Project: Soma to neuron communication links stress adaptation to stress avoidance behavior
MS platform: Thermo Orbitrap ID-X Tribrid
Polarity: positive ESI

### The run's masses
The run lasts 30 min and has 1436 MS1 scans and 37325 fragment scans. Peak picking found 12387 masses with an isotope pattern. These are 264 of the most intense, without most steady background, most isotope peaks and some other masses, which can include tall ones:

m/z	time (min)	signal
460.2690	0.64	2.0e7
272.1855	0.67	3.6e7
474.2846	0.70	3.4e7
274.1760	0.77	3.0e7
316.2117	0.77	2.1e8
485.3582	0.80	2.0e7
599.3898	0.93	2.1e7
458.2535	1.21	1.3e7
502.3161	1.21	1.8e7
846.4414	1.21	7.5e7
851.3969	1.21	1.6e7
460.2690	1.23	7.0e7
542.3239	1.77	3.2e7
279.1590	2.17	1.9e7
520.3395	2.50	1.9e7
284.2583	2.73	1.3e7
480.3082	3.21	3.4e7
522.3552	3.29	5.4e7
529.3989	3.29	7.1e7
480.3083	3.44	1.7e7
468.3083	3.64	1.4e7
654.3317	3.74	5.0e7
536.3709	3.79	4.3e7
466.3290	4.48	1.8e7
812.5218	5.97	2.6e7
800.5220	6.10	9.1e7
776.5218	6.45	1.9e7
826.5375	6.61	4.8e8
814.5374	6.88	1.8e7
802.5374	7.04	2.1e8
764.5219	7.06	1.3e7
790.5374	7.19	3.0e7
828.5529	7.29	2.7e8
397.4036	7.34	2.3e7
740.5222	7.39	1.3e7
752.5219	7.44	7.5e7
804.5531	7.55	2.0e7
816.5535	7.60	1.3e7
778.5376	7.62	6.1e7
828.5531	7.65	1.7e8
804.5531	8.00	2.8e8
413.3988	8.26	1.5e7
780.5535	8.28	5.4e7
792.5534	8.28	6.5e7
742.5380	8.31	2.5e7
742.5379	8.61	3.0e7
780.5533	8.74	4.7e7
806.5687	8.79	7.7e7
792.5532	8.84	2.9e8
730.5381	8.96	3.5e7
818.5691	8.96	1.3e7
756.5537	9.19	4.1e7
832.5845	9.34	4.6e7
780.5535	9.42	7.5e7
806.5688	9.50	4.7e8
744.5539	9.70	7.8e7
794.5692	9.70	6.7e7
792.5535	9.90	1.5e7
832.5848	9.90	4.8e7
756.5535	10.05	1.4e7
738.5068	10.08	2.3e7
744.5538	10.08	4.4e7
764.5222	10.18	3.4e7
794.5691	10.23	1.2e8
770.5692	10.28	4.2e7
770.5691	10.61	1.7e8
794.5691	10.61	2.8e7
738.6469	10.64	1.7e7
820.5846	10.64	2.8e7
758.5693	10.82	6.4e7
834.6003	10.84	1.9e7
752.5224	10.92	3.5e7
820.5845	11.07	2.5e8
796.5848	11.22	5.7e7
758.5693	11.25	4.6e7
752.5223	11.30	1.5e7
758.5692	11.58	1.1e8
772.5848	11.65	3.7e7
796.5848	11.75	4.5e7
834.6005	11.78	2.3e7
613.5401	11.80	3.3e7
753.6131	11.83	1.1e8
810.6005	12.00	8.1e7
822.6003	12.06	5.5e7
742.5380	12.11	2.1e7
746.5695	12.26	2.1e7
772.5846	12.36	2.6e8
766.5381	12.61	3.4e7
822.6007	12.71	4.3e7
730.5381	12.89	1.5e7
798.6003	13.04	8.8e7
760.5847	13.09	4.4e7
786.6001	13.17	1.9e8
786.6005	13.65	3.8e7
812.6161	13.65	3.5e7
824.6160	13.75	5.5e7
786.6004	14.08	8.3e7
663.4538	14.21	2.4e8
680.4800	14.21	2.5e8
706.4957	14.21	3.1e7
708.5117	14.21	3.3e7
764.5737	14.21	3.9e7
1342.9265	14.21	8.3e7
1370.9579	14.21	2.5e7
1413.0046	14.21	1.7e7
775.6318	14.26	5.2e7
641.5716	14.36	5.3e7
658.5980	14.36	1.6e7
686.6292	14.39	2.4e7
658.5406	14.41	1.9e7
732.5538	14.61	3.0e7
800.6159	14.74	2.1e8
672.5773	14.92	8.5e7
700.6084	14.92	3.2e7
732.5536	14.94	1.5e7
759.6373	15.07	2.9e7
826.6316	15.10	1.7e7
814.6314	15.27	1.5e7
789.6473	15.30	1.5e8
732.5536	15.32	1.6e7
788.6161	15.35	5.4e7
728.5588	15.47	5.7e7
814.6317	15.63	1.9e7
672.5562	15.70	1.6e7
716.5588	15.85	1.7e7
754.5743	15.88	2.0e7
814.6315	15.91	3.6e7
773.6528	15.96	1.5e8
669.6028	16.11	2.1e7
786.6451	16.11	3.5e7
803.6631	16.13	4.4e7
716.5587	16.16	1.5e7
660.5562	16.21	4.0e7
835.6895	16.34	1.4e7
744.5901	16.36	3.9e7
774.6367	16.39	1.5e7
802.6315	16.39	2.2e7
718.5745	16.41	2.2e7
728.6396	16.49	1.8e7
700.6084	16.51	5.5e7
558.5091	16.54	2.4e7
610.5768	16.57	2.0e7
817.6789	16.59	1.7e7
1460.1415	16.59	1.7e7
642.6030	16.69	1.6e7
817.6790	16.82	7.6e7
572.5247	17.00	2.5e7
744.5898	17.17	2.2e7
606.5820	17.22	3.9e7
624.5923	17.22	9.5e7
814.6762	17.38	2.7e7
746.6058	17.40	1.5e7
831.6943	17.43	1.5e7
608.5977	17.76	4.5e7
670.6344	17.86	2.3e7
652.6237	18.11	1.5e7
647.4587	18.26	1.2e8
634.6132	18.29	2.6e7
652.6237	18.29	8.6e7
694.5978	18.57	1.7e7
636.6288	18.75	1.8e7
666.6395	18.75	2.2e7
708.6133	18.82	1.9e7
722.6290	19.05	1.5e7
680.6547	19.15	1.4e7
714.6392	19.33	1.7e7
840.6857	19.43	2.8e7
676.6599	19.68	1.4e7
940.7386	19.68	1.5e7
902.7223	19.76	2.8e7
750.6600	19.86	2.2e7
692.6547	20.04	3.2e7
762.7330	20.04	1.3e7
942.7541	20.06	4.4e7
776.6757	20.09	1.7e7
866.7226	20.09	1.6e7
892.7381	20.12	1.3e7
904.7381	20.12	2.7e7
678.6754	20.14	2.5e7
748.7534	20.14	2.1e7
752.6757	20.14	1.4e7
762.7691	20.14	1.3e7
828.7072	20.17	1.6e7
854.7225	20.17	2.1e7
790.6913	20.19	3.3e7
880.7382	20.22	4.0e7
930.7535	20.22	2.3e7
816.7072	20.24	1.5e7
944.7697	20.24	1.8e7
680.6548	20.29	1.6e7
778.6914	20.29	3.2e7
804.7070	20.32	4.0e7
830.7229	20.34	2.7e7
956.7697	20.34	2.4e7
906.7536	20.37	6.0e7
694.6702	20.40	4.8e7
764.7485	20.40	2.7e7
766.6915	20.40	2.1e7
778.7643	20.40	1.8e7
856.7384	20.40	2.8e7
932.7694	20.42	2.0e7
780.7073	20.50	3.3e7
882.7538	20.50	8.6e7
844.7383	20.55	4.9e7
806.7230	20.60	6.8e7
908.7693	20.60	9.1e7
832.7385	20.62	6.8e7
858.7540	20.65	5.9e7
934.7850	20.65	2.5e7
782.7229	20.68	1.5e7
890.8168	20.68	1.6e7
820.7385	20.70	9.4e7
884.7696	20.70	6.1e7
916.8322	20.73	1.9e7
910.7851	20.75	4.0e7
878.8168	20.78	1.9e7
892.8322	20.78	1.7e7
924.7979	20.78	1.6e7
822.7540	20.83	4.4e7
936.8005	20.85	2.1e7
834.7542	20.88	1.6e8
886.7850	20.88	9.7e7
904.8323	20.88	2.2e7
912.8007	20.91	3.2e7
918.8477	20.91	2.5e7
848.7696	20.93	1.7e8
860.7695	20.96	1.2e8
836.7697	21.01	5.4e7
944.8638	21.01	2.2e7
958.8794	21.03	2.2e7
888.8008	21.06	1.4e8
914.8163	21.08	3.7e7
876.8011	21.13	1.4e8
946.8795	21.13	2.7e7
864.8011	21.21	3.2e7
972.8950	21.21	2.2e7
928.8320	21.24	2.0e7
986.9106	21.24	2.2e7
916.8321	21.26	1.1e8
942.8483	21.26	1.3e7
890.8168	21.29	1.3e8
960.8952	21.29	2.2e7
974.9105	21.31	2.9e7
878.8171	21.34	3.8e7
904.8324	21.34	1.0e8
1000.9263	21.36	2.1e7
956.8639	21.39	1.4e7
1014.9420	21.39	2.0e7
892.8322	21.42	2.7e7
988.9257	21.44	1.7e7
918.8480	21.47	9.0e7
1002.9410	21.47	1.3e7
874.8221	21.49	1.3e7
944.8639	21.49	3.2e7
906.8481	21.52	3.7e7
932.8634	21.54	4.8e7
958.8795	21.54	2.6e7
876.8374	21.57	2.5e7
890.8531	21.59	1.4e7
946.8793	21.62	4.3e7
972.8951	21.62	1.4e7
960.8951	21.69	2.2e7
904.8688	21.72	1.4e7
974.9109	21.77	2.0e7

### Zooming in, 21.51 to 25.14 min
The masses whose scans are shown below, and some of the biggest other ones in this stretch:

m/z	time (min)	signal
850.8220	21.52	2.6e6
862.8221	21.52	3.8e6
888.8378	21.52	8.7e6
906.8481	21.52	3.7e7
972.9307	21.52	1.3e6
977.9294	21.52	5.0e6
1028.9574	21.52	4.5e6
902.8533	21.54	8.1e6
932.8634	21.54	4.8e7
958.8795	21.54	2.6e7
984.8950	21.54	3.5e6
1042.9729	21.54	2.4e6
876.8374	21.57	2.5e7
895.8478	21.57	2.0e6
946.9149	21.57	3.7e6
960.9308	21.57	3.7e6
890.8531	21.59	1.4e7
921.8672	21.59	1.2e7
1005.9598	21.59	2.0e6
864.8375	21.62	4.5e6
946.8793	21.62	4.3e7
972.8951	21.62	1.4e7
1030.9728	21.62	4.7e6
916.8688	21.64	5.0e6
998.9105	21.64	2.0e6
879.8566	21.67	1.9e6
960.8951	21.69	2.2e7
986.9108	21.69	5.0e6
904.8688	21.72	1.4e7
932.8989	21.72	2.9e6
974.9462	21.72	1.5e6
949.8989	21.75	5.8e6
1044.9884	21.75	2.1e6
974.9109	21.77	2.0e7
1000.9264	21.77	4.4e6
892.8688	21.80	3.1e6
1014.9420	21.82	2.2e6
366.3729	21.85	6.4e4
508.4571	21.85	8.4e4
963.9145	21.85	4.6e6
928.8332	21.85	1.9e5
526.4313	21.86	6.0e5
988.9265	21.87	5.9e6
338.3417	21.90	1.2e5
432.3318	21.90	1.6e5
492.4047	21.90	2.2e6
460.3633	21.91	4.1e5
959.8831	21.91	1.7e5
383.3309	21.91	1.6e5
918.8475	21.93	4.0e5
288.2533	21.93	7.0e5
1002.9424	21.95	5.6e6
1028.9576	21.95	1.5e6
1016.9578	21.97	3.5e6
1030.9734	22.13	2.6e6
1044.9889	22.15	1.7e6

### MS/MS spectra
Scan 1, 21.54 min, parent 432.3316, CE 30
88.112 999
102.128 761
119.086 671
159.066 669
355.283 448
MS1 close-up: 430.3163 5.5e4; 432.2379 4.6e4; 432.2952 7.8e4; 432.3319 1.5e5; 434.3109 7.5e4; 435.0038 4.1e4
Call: Tentative composition C23H46NO6+. This scan alone may not settle the call. Estimated probability 0.88.
Assigned peaks: 355.283 = C21H39O4+ loss of C2H7NO2 | 159.066 = C7H11O4+ | 119.086 = C9H11+

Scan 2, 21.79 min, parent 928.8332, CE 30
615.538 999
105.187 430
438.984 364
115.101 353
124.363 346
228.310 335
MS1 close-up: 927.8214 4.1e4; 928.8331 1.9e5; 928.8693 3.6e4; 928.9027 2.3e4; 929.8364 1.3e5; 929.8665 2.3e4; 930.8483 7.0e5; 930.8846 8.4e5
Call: Tentative composition C59H110NO6+. Much of the strong signal is not assigned to this ion.

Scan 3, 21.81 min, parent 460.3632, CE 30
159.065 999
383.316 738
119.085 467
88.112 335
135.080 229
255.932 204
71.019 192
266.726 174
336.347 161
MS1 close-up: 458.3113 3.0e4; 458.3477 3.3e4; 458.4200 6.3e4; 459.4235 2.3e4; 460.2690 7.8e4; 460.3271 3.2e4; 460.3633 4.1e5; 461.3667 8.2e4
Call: The ion is C25H50NO6+. Estimated probability 0.99. Class: Glycerolipids.
Assigned peaks: 159.065 = C7H11O4+ | 135.080 = C9H11O+ | 119.085 = C9H11+

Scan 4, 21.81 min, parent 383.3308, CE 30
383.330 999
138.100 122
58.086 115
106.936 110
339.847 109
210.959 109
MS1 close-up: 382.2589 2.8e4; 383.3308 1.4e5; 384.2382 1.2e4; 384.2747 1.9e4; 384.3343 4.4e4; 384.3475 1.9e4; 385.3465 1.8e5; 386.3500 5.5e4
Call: Tentative composition C27H43O+. This scan alone may not settle the call.

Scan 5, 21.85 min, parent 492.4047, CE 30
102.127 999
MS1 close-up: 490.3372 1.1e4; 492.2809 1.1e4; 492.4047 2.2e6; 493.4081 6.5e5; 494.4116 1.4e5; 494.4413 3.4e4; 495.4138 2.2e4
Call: Tentative composition C30H54NO4+. Estimated probability 0.72.
Assigned peaks: 102.127 = C6H16N+

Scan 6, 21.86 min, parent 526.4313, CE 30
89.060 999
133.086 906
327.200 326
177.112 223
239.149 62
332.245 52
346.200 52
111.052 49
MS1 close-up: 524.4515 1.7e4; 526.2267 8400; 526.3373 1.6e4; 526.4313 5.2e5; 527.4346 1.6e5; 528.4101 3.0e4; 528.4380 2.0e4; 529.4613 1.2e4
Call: Ion C27H60NO8+, likely [M+NH4]+ of C27H56O8; structure open. Estimated probability 0.98. Class: Organooxygen compounds.
Assigned peaks: 327.200 = C14H31O8+ | 239.149 = C10H23O6+
Possible structures for C27H56O8 [M+NH4]+ (probability): CCCCCCCCCCCCCOCCOCCOCCOCCOCCOCCOCCO (19%) | CCCCCCCCCCCC(C)OCCOCCOCCOCCOCCOCCOCCO (in silico) (10%) | other (71%)

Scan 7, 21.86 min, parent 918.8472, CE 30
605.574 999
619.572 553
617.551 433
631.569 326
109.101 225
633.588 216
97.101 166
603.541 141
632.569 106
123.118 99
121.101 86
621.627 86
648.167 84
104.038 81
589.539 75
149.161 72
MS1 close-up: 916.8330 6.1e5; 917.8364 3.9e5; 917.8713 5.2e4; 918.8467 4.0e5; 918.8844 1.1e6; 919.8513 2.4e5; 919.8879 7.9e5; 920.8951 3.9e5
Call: The ion is C58H112NO6+. Estimated probability 0.97. Class: Glycerolipids.
Assigned peaks: 617.551 = C40H73O4+ | 589.539 = C35H73O6+ | 121.101 = C9H13+ | 109.101 = C8H13+ | 97.101 = C7H13+

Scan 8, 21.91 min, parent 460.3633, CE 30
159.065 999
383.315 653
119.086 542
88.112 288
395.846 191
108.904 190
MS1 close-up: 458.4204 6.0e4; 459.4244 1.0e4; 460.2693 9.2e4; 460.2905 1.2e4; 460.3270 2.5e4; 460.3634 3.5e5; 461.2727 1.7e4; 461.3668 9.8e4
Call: The ion is C25H50NO6+. Estimated probability 0.96.
Assigned peaks: 383.315 = C23H43O4+ loss of C2H7NO2 | 159.065 = C7H11O4+ | 119.086 = C9H11+

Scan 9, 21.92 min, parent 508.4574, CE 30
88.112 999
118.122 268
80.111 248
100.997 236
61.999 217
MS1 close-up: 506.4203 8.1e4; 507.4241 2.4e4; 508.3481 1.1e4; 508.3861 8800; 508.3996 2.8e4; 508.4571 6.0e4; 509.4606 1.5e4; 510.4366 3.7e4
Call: Low-mass fragments fit 118.122 C6H16NO+, 88.112 C5H14N+.

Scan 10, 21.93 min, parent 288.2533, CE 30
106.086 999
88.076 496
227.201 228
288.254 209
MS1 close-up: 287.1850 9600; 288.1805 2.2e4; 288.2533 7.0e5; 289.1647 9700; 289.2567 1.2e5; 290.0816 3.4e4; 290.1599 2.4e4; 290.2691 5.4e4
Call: [M+H]+ of C16H33NO3: Lauryl diethanolamide, CCCCCCCCCCCC(=O)N(CCO)CCO, or an isomer much like it. Estimated probability 0.99. Class: Fatty Acyls.
Assigned peaks: 288.254 = C16H34NO3+ precursor | 106.086 = C4H12NO2+ | 88.076 = C4H10NO+
Possible structures for C16H33NO3 [M+H]+ (probability): Lauryl diethanolamide, CCCCCCCCCCCC(=O)N(CCO)CCO (16%) | other (84%)

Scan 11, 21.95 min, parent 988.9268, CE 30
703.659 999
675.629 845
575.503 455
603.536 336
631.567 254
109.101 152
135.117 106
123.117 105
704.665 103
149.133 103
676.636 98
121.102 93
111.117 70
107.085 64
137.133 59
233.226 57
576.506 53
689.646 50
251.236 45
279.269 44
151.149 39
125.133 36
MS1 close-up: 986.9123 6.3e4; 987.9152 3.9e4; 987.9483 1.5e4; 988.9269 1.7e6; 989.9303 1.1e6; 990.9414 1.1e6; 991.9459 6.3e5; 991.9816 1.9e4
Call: Level 3: TG 60:2 | C63H118O6 | [M+NH4]+.
Assigned peaks: 703.659 = C46H87O4+ | 675.629 = C44H83O4+ | 631.567 = C41H75O4+ | 575.503 = C37H67O4+ | 251.236 = C17H31O+ | 233.226 = C17H29+ | 149.133 = C11H17+ | 137.133 = C10H17+ | 135.117 = C10H15+ | 123.117 = C9H15+ | 121.102 = C9H13+ | 111.117 = C8H15+ | 109.101 = C8H13+ | 107.085 = C8H11+

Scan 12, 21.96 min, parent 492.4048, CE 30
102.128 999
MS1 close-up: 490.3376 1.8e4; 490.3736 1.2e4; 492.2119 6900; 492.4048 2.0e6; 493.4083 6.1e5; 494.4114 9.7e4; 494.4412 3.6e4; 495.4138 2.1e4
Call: Tentative composition C30H54NO4+. Estimated probability 0.73.
Assigned peaks: 102.128 = C6H16N+

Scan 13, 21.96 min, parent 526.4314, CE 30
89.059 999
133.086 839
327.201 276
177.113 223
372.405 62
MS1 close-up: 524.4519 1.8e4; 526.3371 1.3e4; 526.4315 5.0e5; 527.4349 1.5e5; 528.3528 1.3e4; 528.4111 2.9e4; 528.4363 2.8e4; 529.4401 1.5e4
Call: Ion C27H60NO8+, likely [M+NH4]+ of C27H56O8; structure open. Estimated probability 0.98. Class: Organooxygen compounds.
Assigned peaks: 327.201 = C14H31O8+
Possible structures for C27H56O8 [M+NH4]+ (probability): CCCCCCCCCCCCCOCCOCCOCCOCCOCCOCCOCCO (19%) | CCCCCCCCCCCC(C)OCCOCCOCCOCCOCCOCCOCCO (in silico) (10%) | other (71%)

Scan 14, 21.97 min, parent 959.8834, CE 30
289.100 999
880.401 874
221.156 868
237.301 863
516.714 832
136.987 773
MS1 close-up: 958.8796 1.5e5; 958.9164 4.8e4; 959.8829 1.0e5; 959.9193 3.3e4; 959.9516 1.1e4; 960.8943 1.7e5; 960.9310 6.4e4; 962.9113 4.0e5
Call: Tentative composition C61H116NO6+. The selected precursor is its M+1 isotope peak.

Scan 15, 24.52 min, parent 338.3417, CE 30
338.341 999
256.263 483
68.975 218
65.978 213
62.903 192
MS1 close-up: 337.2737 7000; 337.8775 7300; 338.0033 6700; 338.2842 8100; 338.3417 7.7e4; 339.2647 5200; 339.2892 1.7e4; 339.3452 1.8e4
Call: Tentative composition C22H44NO+.

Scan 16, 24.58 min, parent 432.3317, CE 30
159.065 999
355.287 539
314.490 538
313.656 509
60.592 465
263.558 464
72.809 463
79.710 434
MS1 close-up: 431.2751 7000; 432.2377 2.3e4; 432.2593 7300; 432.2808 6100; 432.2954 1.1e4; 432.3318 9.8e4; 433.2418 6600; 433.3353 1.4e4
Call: Tentative composition C23H46NO6+.

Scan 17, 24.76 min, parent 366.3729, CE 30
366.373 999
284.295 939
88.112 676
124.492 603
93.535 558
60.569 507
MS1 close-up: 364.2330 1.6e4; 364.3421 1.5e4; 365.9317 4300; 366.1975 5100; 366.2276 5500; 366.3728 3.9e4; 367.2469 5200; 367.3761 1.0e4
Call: Tentative composition C24H48NO+. This scan alone may not settle the call.

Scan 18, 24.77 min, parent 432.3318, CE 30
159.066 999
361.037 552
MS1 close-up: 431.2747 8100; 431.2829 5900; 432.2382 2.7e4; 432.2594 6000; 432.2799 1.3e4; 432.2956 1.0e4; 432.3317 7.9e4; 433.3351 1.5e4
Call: Tentative composition C23H46NO6+.
Assigned peaks: 159.066 = C7H11O4+

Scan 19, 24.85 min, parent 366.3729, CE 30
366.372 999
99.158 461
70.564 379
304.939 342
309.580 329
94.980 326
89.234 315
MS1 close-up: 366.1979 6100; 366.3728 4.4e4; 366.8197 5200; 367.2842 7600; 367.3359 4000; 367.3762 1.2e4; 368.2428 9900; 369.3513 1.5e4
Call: Tentative composition C24H48NO+. This scan alone may not settle the call. Much of the strong signal is not assigned to this ion.

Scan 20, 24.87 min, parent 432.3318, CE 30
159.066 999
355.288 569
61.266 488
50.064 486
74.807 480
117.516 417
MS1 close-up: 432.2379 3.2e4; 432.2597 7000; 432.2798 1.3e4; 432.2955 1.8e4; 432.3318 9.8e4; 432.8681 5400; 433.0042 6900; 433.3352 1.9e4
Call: The ion is C23H46NO6+. This scan alone may not settle the call. Much of the strong signal is not assigned to this ion.

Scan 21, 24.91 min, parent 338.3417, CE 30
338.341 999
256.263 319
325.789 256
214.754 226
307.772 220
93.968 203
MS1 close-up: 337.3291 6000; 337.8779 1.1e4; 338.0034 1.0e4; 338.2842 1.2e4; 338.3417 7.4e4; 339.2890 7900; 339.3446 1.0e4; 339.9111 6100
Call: Tentative composition C22H44NO+.

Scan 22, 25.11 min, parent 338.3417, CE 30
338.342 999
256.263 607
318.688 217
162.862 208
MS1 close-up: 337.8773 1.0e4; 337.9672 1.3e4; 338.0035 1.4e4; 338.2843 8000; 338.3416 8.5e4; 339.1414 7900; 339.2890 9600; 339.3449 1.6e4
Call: The ion is C22H44NO+. Estimated probability 0.90.
Assigned peaks: 338.342 = C22H44NO+ precursor | 256.263 = C16H34NO+ loss of C6H10

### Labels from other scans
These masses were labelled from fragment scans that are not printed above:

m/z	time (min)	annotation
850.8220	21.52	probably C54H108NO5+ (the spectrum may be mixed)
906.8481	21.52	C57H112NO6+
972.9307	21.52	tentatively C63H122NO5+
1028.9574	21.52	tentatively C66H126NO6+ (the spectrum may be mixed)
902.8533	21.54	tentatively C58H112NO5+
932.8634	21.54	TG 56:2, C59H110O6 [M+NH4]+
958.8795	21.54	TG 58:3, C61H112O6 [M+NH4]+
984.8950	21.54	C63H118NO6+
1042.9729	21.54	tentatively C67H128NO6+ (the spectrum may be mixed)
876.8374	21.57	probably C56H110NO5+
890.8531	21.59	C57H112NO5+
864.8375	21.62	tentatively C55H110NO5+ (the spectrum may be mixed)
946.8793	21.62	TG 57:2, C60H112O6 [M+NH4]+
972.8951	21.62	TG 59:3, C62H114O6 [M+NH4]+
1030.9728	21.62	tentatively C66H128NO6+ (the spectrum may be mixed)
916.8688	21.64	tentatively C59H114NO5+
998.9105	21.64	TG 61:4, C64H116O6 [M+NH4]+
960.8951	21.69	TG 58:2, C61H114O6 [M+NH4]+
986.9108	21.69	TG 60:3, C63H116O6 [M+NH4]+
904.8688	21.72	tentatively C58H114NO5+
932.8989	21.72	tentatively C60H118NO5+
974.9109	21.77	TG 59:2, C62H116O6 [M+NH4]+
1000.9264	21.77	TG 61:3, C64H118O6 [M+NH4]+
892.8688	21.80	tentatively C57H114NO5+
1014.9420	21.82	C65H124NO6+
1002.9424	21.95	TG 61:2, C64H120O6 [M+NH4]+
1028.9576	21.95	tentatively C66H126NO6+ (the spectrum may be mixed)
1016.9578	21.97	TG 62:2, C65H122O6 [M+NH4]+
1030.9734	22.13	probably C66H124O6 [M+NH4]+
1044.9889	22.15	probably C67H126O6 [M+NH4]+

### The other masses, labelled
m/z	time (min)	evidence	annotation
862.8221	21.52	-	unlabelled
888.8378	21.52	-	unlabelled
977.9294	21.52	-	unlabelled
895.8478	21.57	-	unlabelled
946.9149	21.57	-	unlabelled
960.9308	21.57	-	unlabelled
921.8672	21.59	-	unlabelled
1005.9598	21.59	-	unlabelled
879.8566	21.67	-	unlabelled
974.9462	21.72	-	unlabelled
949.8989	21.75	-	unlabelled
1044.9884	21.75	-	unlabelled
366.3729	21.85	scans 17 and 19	tentatively C24H48NO+
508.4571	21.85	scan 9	unlabelled
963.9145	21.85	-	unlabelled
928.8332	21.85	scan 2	tentatively C59H110NO6+ (the spectrum may be mixed)
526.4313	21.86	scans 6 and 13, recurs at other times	probably C27H56O8 [M+NH4]+ (perhaps background, or a peak's tail)
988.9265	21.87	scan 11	TG 60:2, C63H118O6 [M+NH4]+
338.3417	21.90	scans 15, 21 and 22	tentatively C22H44NO+
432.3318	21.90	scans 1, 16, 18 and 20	tentatively C23H46NO6+
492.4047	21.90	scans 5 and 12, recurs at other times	tentatively C30H54NO4+ (perhaps background, or a peak's tail)
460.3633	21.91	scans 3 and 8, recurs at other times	C25H50NO6+ (perhaps background, or a peak's tail)
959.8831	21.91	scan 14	perhaps an isotope peak of C61H116NO6+
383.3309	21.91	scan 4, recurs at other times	tentatively C27H43O+ (perhaps background, or a peak's tail)
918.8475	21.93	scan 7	C58H112NO6+
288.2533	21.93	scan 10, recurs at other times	Lauryl diethanolamide or an isomer, C16H33NO3 [M+H]+, usually a lab contaminant (perhaps background, or a peak's tail)